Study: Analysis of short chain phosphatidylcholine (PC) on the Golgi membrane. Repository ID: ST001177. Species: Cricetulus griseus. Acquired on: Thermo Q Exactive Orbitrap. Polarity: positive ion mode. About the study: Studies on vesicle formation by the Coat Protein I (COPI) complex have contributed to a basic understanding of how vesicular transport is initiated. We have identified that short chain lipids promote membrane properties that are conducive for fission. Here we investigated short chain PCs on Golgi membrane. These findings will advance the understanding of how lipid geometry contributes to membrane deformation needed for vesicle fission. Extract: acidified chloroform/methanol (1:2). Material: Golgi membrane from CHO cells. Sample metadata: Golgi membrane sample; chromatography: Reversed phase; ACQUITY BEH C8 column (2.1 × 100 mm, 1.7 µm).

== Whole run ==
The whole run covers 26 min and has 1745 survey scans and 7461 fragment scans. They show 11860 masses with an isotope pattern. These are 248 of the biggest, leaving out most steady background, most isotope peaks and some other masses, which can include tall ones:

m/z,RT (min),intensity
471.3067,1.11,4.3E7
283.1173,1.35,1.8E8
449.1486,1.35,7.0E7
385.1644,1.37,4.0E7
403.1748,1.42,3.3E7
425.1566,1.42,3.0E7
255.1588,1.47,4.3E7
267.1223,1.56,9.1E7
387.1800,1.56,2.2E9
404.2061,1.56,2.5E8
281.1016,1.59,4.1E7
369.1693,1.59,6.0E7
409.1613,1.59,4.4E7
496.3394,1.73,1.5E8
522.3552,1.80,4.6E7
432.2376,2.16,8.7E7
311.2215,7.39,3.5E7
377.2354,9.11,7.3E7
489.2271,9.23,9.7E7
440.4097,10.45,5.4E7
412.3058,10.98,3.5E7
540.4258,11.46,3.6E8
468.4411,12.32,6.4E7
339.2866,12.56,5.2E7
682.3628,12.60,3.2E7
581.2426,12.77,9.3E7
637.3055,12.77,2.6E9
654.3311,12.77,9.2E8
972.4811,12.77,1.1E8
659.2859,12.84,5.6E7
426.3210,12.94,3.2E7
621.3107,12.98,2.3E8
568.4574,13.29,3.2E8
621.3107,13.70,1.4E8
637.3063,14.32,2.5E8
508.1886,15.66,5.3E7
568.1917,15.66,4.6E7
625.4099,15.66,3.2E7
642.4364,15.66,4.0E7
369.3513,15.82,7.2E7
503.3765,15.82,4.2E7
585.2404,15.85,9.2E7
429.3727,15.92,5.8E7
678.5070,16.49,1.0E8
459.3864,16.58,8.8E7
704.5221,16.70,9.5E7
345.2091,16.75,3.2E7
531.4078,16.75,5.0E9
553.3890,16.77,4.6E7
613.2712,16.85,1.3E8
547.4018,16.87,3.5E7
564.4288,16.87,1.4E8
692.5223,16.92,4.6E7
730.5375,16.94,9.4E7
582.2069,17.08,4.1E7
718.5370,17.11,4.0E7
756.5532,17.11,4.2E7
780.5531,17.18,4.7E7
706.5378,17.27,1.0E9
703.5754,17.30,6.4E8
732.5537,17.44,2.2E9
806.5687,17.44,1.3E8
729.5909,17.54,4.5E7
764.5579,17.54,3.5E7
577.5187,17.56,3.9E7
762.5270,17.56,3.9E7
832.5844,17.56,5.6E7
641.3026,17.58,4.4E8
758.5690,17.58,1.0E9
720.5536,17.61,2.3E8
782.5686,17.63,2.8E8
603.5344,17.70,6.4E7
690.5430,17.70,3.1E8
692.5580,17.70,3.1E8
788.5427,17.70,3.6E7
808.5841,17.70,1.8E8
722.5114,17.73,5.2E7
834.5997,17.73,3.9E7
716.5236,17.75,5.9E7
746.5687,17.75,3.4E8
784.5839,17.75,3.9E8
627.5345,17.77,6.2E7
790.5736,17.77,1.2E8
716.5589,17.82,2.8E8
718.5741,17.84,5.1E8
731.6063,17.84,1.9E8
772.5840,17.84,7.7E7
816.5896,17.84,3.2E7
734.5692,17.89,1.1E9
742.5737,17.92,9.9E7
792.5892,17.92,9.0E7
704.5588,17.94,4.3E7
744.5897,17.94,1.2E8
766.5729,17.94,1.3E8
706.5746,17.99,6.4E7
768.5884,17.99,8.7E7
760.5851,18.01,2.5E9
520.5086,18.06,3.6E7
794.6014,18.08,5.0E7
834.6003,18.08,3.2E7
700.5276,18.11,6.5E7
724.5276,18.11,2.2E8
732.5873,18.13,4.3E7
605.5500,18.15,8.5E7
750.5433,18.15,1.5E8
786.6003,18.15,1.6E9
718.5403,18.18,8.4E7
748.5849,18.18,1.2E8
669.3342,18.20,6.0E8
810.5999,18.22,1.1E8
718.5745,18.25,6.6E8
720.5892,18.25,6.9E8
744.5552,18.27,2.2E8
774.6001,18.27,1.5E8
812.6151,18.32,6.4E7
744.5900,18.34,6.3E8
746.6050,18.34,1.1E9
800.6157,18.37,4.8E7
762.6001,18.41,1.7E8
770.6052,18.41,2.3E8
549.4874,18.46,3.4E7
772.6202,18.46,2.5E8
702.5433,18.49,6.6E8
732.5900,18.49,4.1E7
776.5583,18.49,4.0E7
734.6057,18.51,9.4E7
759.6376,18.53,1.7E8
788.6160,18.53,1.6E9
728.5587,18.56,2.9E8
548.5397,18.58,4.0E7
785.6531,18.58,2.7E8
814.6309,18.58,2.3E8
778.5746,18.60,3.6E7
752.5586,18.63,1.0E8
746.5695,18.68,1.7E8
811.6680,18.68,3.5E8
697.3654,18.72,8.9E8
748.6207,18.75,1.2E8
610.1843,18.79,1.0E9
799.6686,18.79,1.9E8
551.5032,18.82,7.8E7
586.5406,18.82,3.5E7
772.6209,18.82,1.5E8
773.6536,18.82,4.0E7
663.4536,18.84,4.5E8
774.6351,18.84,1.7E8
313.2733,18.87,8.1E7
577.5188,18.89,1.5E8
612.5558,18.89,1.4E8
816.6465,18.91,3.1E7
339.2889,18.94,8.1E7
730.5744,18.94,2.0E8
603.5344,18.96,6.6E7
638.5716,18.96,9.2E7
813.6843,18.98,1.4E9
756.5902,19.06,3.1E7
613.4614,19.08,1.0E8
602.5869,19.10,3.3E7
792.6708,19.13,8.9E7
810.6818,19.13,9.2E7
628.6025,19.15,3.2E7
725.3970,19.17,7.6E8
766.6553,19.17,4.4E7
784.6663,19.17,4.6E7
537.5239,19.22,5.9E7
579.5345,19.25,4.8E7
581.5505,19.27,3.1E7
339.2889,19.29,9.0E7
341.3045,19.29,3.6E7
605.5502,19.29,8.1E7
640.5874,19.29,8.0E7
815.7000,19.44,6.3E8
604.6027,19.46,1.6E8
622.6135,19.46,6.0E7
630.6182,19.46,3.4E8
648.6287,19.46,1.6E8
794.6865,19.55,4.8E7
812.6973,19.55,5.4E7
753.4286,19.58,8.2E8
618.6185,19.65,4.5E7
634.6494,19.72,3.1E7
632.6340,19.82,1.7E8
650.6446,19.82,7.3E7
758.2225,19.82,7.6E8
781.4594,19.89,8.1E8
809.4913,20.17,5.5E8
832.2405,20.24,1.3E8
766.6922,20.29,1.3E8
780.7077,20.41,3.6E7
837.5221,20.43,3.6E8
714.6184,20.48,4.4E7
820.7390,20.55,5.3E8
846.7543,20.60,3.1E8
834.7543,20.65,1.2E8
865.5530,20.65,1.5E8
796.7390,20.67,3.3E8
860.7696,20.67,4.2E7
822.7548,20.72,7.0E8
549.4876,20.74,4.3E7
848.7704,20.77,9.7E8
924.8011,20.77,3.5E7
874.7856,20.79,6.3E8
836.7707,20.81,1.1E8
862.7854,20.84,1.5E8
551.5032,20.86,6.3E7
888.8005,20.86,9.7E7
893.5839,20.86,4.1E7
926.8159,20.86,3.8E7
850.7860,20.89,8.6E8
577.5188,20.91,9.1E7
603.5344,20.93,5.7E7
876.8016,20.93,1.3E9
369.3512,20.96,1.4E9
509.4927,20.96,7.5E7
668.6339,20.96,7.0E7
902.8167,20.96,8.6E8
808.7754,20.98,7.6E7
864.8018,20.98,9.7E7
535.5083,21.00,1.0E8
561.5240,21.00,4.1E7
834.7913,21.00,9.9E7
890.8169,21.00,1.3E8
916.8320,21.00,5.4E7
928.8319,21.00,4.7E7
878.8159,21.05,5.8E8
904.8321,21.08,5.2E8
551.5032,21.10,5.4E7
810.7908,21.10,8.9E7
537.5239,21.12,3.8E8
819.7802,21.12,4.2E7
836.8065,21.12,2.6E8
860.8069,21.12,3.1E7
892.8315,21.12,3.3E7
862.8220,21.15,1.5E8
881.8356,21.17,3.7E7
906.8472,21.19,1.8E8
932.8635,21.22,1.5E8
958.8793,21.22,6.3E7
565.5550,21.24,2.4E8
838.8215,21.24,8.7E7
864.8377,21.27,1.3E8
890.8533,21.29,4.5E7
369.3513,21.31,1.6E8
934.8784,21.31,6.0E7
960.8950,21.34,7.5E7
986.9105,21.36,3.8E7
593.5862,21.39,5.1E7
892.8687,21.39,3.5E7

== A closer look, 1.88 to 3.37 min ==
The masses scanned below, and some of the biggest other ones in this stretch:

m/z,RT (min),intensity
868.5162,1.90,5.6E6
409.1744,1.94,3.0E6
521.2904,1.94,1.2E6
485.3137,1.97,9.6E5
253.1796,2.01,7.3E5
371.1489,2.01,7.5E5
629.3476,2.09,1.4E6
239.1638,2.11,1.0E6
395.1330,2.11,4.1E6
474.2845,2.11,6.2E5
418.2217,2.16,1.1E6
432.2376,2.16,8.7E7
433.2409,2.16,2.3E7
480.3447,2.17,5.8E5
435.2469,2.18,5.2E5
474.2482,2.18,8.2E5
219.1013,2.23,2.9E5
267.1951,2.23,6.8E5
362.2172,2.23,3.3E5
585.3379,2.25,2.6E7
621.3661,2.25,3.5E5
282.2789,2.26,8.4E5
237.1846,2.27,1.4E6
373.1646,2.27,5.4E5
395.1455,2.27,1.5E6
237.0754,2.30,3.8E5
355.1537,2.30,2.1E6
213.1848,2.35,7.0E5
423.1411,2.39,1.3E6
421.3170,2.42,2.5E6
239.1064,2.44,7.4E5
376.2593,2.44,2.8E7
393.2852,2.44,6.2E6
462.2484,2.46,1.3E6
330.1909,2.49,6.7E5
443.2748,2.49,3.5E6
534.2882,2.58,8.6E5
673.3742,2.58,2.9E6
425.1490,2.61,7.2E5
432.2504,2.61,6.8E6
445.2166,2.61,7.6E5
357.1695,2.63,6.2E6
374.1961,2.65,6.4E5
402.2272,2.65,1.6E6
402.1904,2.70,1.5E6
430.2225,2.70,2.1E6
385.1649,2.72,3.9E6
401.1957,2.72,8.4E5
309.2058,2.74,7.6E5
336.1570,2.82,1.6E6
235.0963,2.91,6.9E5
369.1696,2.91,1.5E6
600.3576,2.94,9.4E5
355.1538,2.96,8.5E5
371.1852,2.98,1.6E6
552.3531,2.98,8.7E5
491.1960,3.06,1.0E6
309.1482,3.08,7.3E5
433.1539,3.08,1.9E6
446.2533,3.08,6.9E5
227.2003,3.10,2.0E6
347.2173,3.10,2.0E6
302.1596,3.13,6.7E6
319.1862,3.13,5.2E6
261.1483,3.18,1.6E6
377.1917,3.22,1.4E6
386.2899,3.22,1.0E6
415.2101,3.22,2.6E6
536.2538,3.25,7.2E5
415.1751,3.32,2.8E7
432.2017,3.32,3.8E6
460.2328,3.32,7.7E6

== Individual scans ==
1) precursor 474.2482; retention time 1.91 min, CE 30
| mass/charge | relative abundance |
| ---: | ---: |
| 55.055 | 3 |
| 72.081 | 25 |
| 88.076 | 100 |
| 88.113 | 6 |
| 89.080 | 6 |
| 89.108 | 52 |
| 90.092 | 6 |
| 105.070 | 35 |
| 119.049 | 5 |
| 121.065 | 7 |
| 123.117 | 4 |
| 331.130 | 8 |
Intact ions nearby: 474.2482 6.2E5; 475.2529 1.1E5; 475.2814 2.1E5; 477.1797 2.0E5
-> By mass alone: 105.070 C8H9+, 90.092 C4H12NO+, 89.108 C4H13N2+, 88.113 C5H14N+, 88.076 C4H10NO+, 72.081 C4H10N+. Tentative formulas, best first: C18H40N3O9S+, score 0.29. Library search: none.

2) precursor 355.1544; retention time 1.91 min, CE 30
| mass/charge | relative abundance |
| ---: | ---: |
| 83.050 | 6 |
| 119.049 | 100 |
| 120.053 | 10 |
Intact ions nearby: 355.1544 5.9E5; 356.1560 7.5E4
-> C21H23O5+; most likely C21H22O5 as [M+H]+. No structure assigned. (p = 0.85). Class: Benzene and substituted derivatives.
Peaks:
83.050 C5H7O+
119.049 C8H7O+

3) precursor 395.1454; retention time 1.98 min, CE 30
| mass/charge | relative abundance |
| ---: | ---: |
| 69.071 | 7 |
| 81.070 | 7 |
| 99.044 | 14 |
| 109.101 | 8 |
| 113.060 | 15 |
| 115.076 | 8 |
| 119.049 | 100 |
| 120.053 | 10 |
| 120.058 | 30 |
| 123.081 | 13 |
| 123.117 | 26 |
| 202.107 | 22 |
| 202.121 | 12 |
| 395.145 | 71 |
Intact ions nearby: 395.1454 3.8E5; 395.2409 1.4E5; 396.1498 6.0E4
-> By mass alone: 123.081 C8H11O+, 115.076 C6H11O2+, 113.060 C6H9O2+, 109.101 C8H13+, 99.044 C5H7O2+, 81.070 C6H9+, 69.071 C5H9+. Formula: undetermined. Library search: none.

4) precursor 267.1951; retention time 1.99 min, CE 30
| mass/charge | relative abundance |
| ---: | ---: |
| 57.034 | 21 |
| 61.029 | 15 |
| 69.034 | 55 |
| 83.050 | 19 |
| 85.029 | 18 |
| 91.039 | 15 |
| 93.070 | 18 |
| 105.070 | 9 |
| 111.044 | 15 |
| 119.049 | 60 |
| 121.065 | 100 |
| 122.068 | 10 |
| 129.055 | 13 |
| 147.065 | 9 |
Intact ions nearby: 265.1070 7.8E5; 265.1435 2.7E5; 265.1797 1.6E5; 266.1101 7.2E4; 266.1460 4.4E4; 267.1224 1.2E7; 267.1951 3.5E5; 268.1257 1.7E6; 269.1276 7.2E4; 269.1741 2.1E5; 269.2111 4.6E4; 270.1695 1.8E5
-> C16H27O3+; most likely C16H26O3 as [M+H]+. No structure assigned. (p = 0.78) The spectrum may be mixed.
Peaks:
57.034 C3H5O+
61.029 C2H5O2+
69.034 C4H5O+
83.050 C5H7O+
85.029 C4H5O2+
91.039 C3H7O3+
93.070 C7H9+
105.070 C8H9+
111.044 C6H7O2+
119.049 C8H7O+
121.065 C8H9O+
129.055 C6H9O3+

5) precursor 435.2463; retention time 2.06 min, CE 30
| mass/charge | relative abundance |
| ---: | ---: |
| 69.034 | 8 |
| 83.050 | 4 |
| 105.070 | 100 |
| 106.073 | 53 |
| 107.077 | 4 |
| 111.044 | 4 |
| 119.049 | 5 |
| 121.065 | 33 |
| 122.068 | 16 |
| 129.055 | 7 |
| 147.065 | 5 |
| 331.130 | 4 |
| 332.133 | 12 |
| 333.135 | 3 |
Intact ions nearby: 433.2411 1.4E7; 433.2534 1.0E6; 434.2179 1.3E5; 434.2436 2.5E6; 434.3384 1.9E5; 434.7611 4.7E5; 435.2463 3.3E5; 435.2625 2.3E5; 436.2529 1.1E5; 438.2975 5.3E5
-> By mass alone: 129.055 C6H9O3+, 121.065 C8H9O+, 105.070 C8H9+, 69.034 C4H5O+. Formula: undetermined. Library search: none. The spectrum may be mixed.

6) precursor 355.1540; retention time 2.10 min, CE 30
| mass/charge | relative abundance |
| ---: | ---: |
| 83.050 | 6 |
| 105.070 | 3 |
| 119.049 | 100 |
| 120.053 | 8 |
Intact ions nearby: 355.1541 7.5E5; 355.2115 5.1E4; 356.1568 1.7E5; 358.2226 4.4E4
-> Best ion formula, uncertain: C21H23O5+. (p = 0.85). Class: Benzene and substituted derivatives.
Peaks:
83.050 C5H7O+
119.049 C8H7O+

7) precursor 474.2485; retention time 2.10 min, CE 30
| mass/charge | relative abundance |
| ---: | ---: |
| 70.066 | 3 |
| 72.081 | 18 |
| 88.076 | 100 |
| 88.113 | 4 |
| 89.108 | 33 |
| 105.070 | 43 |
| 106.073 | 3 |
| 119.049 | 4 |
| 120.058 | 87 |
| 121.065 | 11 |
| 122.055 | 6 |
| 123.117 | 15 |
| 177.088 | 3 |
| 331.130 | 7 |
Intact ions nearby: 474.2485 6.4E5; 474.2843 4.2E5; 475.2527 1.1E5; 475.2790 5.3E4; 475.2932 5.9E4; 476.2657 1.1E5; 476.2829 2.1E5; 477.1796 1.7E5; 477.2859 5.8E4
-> By mass alone: 121.065 C8H9O+, 105.070 C8H9+, 89.108 C4H13N2+, 88.076 C4H10NO+, 72.081 C4H10N+. Formula: undetermined. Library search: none.

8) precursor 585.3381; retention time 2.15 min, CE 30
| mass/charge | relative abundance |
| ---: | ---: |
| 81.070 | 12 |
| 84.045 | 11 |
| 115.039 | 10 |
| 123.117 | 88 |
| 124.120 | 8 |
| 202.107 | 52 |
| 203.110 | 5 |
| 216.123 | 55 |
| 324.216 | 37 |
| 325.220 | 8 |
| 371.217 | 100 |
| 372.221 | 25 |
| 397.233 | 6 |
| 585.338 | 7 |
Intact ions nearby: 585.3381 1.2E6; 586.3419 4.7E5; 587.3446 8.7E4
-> By mass alone: 115.039 C5H7O3+, 84.045 C4H6NO+, 81.070 C6H9+. Formula: undetermined. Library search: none.

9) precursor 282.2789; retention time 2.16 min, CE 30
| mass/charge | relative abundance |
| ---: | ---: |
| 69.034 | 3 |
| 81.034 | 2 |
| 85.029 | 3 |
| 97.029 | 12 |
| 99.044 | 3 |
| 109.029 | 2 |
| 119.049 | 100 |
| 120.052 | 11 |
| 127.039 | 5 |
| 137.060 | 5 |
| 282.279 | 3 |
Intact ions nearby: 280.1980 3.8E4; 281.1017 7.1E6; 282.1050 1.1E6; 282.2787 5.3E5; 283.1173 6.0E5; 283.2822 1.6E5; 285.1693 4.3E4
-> Best ion formula, uncertain: C18H36NO+. The spectrum may be mixed.

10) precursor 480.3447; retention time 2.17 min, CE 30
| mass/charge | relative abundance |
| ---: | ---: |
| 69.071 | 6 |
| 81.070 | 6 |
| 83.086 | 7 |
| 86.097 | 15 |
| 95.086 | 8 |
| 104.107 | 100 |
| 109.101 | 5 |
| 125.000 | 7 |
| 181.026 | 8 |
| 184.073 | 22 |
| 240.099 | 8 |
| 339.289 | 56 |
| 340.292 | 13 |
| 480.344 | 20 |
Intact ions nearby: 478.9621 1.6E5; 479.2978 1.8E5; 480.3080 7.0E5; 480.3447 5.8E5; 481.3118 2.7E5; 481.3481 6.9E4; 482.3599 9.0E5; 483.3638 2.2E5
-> C24H51NO6P+; most likely C24H50NO6P as [M+H]+. No structure assigned. (p = 0.93) Class: Glycerophospholipids. The spectrum may be mixed.
Peaks:
69.071 C5H9+
81.070 C6H9+
83.086 C6H11+
86.097 C5H12N+
95.086 C7H11+
104.107 C5H14NO+
109.101 C8H13+
125.000 C2H6O4P+
181.026 C5H10O5P+
184.073 C5H15NO4P+
240.099 C8H19NO5P+
339.289 C21H39O3+
480.344 precursor

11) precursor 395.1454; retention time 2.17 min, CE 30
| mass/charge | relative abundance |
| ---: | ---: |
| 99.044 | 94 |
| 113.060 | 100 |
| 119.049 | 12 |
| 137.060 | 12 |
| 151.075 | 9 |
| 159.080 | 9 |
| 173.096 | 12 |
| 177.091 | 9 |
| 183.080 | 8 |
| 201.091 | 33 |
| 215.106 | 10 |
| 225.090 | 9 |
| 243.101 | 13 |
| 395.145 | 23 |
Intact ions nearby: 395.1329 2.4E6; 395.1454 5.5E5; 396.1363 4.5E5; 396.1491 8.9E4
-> Best ion formula, uncertain: C21H24NaO6+. This ion alone may not settle the call. (p = 0.69) The spectrum may be mixed.
Peaks:
99.044 C5H7O2+
113.060 C6H9O2+
119.049 C8H7O+
137.060 C8H9O2+
151.075 C9H11O2+
159.080 C11H11O+
173.096 C12H13O+
177.091 C11H13O2+
183.080 C13H11O+
201.091 C13H13O2+
225.090 C15H13O2+
243.101 C15H15O3+
395.145 precursor

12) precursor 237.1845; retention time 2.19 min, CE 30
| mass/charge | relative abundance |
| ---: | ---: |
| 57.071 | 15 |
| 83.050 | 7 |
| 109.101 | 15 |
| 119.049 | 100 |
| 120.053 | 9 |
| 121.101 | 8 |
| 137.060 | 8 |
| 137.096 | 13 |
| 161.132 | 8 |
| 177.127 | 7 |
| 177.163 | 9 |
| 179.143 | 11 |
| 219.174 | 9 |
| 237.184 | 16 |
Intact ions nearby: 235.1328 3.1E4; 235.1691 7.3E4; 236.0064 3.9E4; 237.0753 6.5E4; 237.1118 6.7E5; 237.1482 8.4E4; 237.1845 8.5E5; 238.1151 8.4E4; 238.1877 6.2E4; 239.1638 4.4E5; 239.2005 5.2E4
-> Composition C15H25O2+; not identified further. (p = 1.00).
Peaks:
57.071 C4H9+
83.050 C5H7O+
109.101 C8H13+
119.049 C8H7O+
121.101 C9H13+
137.060 C8H9O2+
137.096 C9H13O+
161.132 C12H17+ loss of C3H8O2
177.127 C12H17O+ loss of C3H8O
177.163 C13H21+ loss of C2H4O2
179.143 C12H19O+ loss of C3H6O
219.174 C15H23O+ loss of H2O
237.184 precursor

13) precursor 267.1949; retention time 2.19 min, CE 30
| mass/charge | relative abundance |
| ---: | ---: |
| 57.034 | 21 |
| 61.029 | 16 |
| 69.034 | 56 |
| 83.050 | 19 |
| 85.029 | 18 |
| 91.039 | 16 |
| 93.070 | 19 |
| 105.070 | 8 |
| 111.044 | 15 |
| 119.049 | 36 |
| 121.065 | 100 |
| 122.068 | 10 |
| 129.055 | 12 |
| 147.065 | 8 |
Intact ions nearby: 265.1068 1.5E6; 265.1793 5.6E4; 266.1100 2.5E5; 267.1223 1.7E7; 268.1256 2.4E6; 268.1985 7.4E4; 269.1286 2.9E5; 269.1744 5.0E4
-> C16H27O3+; most likely C16H26O3 as [M+H]+. No structure assigned. (p = 0.77) The spectrum may be mixed.
Peaks:
57.034 C3H5O+
61.029 C2H5O2+
69.034 C4H5O+
83.050 C5H7O+
85.029 C4H5O2+
91.039 C3H7O3+
93.070 C7H9+
105.070 C8H9+
111.044 C6H7O2+
119.049 C8H7O+
121.065 C8H9O+
129.055 C6H9O3+

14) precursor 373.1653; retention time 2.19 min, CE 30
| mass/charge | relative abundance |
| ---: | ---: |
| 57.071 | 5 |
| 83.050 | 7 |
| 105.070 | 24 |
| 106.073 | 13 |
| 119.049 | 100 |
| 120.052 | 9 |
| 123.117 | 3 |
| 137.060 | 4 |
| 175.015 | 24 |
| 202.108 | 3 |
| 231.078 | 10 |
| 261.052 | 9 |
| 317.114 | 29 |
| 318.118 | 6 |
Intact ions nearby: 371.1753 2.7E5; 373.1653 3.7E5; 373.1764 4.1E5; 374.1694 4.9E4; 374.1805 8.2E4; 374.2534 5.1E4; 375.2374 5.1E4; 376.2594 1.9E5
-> C21H25O6+; most likely C21H24O6 as [M+H]+. No structure assigned. (p = 0.74) The spectrum may be mixed.
Ranked candidates for C21H24O6 [M+H]+:
0.14 Cc1ccc(C(=O)OCC(CO)(CO)COC(=O)c2ccc(C)cc2)cc1 (in silico)
0.86 other
Peaks:
57.071 C4H9+
83.050 C5H7O+
105.070 C8H9+
119.049 C8H7O+

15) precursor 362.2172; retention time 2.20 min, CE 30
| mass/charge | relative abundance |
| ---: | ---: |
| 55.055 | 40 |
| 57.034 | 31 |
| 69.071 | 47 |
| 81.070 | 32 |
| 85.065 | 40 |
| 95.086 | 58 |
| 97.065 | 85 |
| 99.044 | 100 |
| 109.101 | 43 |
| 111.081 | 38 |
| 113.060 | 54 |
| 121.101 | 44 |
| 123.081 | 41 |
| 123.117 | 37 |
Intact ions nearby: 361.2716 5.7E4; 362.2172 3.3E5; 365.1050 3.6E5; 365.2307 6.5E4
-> C17H32NO7+; most likely C17H28O7 as [M+NH4]+. No structure assigned. (p = 0.82).
Peaks:
55.055 C4H7+
57.034 C3H5O+
69.071 C5H9+
81.070 C6H9+
85.065 C5H9O+
95.086 C7H11+
97.065 C6H9O+
99.044 C5H7O2+
109.101 C8H13+
111.081 C7H11O+
113.060 C6H9O2+
121.101 C9H13+
123.081 C8H11O+

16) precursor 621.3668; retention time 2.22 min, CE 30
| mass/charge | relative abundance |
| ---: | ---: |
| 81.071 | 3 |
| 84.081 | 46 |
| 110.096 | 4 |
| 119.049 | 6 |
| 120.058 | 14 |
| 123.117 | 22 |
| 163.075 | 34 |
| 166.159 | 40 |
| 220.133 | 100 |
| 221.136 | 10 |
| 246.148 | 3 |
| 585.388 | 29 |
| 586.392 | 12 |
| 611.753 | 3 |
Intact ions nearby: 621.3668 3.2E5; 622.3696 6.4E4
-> By mass alone: 166.159 C11H20N+, 84.081 C5H10N+. Formula: undetermined. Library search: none.

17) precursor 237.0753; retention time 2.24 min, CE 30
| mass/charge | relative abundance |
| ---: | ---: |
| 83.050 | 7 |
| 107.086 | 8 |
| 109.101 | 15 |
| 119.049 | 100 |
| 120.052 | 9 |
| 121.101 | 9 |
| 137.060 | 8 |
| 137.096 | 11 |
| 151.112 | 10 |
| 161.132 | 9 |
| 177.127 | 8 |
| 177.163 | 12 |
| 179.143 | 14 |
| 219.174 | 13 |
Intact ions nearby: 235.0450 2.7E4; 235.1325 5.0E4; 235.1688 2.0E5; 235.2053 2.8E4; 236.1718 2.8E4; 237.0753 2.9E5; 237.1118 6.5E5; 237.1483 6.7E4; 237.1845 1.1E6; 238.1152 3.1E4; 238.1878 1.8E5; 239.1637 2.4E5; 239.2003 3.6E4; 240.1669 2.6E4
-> Best ion formula, uncertain: C12H13O5+. (p = 0.57) The spectrum may be mixed.
Peaks:
83.050 C5H7O+
107.086 C8H11+
119.049 C8H7O+
121.101 C9H13+
137.060 C8H9O2+
137.096 C9H13O+ loss of C3O4

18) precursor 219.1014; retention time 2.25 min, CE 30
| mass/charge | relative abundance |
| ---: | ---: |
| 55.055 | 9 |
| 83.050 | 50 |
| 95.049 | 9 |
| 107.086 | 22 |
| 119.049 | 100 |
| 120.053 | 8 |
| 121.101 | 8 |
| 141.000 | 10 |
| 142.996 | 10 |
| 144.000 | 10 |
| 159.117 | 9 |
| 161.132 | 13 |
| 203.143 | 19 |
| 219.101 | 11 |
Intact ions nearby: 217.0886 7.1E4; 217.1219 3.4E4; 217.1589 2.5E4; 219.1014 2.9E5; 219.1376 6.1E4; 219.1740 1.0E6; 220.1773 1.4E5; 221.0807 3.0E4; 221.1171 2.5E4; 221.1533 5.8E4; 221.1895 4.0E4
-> Composition C13H15O3+; not identified further. Possibly formed in the source. (p = 0.93).
Peaks:
55.055 C4H7+
83.050 C5H7O+
95.049 C6H7O+
107.086 C8H11+
119.049 C8H7O+
121.101 C9H13+ loss of C4H2O3
219.101 precursor

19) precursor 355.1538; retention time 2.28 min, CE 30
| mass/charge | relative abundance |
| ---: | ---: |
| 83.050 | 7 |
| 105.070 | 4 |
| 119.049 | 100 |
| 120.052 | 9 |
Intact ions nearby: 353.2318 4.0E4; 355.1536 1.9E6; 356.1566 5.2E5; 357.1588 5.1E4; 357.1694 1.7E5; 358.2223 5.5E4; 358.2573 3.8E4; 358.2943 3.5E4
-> C21H23O5+; most likely C21H22O5 as [M+H]+. No structure assigned. (p = 0.85). Class: Benzene and substituted derivatives.
Peaks:
83.050 C5H7O+
119.049 C8H7O+

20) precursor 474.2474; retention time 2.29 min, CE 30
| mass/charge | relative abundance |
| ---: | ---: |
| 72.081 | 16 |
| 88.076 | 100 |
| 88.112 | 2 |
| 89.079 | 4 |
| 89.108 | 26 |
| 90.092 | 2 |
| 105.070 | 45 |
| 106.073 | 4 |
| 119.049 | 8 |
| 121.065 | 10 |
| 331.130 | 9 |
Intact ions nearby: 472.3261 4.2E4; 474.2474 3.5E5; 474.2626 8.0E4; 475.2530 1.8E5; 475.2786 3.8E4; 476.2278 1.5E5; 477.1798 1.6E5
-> By mass alone: 121.065 C8H9O+, 105.070 C8H9+, 89.108 C4H13N2+, 88.076 C4H10NO+, 72.081 C4H10N+. Formula: undetermined. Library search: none.

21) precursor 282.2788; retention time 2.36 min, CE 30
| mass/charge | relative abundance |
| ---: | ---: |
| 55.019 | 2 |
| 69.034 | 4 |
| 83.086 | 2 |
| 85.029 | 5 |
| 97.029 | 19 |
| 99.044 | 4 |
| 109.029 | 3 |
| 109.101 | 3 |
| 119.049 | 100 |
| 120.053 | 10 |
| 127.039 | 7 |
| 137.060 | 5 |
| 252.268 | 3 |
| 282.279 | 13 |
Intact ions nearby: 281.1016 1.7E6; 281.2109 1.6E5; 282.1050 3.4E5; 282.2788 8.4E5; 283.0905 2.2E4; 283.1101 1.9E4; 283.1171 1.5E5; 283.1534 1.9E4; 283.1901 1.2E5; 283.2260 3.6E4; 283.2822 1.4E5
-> Best ion formula, uncertain: C18H36NO+.

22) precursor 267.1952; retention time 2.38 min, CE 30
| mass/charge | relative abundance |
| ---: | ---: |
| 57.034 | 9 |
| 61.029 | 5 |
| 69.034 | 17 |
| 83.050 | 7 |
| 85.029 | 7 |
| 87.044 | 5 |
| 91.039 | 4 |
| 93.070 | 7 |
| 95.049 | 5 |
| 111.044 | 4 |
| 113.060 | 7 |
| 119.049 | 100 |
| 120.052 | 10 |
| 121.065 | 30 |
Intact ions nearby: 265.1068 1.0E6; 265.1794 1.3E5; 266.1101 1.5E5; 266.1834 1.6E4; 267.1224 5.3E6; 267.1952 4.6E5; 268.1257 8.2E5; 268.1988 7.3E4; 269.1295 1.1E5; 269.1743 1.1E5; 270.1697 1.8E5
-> C16H27O3+; most likely C16H26O3 as [M+H]+. No structure assigned. (p = 0.78) The spectrum may be mixed.
Peaks:
57.034 C3H5O+
61.029 C2H5O2+
69.034 C4H5O+
83.050 C5H7O+
85.029 C4H5O2+
87.044 C4H7O2+
91.039 C3H7O3+
93.070 C7H9+
95.049 C6H7O+
111.044 C6H7O2+
113.060 C6H9O2+
119.049 C8H7O+
121.065 C8H9O+

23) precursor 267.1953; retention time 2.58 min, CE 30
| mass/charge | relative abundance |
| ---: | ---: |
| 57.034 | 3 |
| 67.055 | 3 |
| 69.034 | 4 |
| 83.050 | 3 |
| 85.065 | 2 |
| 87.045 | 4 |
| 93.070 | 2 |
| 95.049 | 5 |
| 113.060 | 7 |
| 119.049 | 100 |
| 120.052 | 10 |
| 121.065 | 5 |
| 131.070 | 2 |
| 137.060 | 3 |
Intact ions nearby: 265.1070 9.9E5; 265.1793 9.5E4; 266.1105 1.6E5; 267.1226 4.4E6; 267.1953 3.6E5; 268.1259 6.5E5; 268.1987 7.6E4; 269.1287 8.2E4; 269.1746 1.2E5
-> C16H27O3+; most likely C16H26O3 as [M+H]+. No structure assigned. (p = 0.75) The spectrum may be mixed.
Peaks:
69.034 C4H5O+
95.049 C6H7O+
113.060 C6H9O2+
119.049 C8H7O+
121.065 C8H9O+

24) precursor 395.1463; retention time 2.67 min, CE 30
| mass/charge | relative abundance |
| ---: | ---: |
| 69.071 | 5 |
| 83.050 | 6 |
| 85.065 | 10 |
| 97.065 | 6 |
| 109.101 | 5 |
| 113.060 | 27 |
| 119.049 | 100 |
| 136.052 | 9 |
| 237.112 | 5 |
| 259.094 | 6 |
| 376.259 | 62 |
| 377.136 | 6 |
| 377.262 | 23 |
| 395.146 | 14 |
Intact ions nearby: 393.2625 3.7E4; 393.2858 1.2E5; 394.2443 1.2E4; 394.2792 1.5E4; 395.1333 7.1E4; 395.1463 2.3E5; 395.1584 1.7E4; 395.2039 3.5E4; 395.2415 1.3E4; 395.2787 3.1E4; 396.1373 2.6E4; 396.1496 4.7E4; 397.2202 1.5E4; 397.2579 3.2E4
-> This mass peaks at the same time as that of scan 14, and together they fit one molecule, C21H24O6, as [M+H]+ there and [M+Na]+ here. Going by this scan only: By mass alone: 113.060 C6H9O2+, 97.065 C6H9O+, 85.065 C5H9O+, 83.050 C5H7O+. Formula: undetermined. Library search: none.

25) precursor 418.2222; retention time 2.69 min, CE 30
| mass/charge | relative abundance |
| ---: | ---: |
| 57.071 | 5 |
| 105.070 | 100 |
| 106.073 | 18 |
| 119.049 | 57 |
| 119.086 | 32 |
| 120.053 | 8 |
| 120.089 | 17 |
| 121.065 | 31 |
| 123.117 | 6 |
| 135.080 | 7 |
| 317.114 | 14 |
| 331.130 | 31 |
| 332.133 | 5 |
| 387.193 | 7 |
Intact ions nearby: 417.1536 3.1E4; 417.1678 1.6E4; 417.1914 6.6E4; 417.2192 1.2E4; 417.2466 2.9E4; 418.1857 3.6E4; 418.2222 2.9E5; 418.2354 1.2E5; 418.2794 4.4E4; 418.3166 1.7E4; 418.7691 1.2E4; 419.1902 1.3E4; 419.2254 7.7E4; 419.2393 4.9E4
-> Composition C23H32NO6+; not identified further. This ion alone may not settle the call. (p = 0.92).
Peaks:
57.071 C4H9+
105.070 C8H9+
119.049 C8H7O+
119.086 C9H11+
121.065 C8H9O+
135.080 C9H11O+

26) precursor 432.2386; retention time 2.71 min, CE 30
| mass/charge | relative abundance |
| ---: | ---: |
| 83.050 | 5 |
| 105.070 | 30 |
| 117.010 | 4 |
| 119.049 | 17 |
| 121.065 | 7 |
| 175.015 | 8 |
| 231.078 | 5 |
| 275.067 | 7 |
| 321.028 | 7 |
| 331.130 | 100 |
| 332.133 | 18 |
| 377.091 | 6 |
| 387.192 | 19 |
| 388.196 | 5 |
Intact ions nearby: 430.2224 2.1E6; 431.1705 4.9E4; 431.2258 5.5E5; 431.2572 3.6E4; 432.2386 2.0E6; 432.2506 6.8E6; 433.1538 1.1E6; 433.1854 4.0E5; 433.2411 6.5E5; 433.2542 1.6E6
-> By mass alone: 121.065 C8H9O+, 105.070 C8H9+, 83.050 C5H7O+. Formula: undetermined. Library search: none. The spectrum may be mixed.

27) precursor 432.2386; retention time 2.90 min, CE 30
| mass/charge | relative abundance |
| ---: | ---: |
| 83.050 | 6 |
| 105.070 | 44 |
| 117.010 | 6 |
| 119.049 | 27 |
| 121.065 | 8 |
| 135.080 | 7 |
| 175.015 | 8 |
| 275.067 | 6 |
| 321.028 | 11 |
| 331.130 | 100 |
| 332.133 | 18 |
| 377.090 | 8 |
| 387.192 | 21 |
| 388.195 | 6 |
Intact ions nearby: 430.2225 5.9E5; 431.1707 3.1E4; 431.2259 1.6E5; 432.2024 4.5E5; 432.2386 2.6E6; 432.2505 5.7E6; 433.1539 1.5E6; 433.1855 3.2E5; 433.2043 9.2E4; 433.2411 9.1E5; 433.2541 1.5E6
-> By mass alone: 121.065 C8H9O+, 105.070 C8H9+, 83.050 C5H7O+. Formula: undetermined. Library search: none. The spectrum may be mixed.

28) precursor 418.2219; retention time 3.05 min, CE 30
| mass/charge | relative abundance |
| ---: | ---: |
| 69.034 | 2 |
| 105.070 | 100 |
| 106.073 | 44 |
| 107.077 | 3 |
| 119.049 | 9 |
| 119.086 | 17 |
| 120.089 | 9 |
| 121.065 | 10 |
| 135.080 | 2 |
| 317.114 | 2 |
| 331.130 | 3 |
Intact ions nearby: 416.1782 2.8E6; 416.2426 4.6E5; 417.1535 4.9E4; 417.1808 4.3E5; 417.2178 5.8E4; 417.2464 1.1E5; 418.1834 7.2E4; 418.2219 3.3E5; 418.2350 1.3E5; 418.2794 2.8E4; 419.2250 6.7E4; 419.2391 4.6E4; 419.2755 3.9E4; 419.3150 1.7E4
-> Best ion formula, uncertain: C23H32NO6+. (p = 0.73).
Ranked candidates for C23H28O6 [M+NH4]+:
0.08 Cc1ccc(C2OC(C(O)CO)C3OC(c4ccc(C)cc4)OC(C)C3O2)cc1 (in silico)
0.04 Cc1ccc(C2COC3COC(c4ccc(C)cc4)OC3C(C(O)CO)O2)cc1
0.04 Cc1ccc(C2OC3COC(c4ccc(C)c(C)c4)OC3C(C(O)CO)O2)cc1
0.84 other
Peaks:
105.070 C8H9+
119.049 C8H7O+
119.086 C9H11+
121.065 C8H9O+

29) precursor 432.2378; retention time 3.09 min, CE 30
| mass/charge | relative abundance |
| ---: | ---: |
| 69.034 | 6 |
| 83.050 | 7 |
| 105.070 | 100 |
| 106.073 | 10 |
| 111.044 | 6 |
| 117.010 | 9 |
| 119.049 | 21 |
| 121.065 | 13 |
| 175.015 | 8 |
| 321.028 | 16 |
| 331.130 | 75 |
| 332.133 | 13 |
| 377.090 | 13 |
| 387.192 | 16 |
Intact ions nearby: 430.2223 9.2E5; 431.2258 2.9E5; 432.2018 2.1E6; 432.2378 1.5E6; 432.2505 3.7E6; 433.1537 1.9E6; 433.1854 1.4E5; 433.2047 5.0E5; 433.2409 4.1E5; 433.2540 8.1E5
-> Best ion formula, uncertain: C24H34NO6+. This spectrum alone may not be enough to confirm it. Much of the strong signal is not assigned to this ion. The spectrum may be mixed.

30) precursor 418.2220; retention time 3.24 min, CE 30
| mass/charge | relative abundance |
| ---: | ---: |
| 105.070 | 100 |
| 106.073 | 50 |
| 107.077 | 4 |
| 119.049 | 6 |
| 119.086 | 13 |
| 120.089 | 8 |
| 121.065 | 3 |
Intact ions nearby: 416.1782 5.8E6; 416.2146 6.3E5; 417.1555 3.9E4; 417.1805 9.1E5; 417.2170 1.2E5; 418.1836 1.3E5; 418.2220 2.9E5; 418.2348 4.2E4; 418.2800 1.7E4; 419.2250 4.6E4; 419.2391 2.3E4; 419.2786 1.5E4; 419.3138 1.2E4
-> Best ion formula, uncertain: C23H32NO6+. (p = 0.73).
Ranked candidates for C23H28O6 [M+NH4]+:
0.08 Cc1ccc(C2OC(C(O)CO)C3OC(c4ccc(C)cc4)OC(C)C3O2)cc1 (in silico)
0.04 Cc1ccc(C2COC3COC(c4ccc(C)cc4)OC3C(C(O)CO)O2)cc1
0.04 Cc1ccc(C2OC3COC(c4ccc(C)c(C)c4)OC3C(C(O)CO)O2)cc1
0.84 other
Peaks:
105.070 C8H9+
119.049 C8H7O+
119.086 C9H11+

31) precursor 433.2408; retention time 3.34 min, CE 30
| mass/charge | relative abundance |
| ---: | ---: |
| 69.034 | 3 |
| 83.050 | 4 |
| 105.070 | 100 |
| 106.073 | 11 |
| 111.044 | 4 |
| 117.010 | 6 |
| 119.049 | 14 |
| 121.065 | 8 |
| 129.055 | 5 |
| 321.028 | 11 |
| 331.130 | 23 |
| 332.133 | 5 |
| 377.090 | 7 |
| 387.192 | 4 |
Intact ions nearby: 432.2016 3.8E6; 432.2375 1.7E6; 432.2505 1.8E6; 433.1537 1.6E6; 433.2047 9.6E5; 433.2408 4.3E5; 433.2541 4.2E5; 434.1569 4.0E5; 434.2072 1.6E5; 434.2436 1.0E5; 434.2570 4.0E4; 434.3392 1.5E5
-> By mass alone: 129.055 C6H9O3+, 121.065 C8H9O+, 105.070 C8H9+. Formula: undetermined. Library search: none. The spectrum may be mixed.

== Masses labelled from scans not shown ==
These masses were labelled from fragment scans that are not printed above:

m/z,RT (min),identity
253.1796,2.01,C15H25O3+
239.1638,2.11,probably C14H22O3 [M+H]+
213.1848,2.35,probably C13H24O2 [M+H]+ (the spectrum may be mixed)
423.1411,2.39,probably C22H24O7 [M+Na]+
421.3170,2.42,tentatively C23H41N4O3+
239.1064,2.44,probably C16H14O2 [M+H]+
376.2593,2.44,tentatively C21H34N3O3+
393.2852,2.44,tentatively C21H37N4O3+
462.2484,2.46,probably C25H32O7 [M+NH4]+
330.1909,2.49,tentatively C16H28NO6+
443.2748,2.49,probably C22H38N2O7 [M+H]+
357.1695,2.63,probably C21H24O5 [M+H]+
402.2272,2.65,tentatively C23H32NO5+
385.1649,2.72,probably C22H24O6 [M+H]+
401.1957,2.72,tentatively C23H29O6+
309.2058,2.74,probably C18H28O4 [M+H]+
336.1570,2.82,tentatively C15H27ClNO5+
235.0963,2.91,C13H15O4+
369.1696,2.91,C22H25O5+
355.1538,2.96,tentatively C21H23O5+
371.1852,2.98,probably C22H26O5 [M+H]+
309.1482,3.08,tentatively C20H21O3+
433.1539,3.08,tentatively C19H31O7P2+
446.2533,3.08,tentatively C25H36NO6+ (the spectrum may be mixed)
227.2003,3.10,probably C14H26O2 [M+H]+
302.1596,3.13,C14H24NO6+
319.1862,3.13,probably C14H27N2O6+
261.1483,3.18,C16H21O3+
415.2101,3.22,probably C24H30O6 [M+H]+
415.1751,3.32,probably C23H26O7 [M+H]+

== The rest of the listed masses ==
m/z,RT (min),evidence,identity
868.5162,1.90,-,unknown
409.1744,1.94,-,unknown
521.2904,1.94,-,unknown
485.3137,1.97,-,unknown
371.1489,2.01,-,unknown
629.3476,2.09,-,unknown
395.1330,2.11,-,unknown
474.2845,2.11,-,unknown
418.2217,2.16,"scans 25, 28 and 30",probably C23H32NO6+
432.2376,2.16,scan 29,tentatively C24H34NO6+ (the spectrum may be mixed)
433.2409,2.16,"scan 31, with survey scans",probably an isotope peak of 432.2376
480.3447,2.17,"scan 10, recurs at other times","probably C24H50NO6P [M+H]+ (the spectrum may be mixed) (perhaps background, or a peak's tail)"
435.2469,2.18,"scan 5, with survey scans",probably an isotope peak of 432.2376
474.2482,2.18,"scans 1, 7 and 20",unknown
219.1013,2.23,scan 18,C13H15O3+
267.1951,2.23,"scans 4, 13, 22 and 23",probably C16H26O3 [M+H]+ (the spectrum may be mixed)
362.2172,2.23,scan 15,probably C17H28O7 [M+NH4]+
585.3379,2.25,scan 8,unknown
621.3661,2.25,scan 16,unknown
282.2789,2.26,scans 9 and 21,tentatively C18H36NO+ (the spectrum may be mixed)
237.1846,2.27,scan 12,C15H25O2+
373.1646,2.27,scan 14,probably C21H24O6 [M+H]+ (the spectrum may be mixed)
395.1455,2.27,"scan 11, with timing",probably [M+Na]+ of the molecule that gives 373.1646 (C21H24O6)
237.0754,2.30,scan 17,tentatively C12H13O5+ (the spectrum may be mixed)
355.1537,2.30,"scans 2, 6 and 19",probably C21H22O5 [M+H]+
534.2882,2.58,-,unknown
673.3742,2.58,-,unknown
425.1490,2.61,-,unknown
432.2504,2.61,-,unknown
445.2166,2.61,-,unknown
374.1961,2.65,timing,probably [M+NH4]+ of the molecule that gives 357.1695 (C21H24O5)
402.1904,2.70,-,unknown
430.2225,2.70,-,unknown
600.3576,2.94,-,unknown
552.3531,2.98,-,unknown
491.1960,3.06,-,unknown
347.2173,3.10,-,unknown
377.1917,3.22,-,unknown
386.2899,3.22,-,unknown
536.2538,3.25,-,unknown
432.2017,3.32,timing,probably [M+NH4]+ of the molecule that gives 415.1751 (C23H26O7)
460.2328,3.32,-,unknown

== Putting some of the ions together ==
- At 2.27 min, 2 masses probably come from one molecule, C21H24O6: 373.1646 [M+H]+ and 395.1455 [M+Na]+.
- At 2.63 min, 2 masses probably come from one molecule, C21H24O5: 357.1695 [M+H]+ and 374.1961 [M+NH4]+.
- At 3.32 min, 2 masses probably come from one molecule, C23H26O7: 415.1751 [M+H]+ and 432.2017 [M+NH4]+.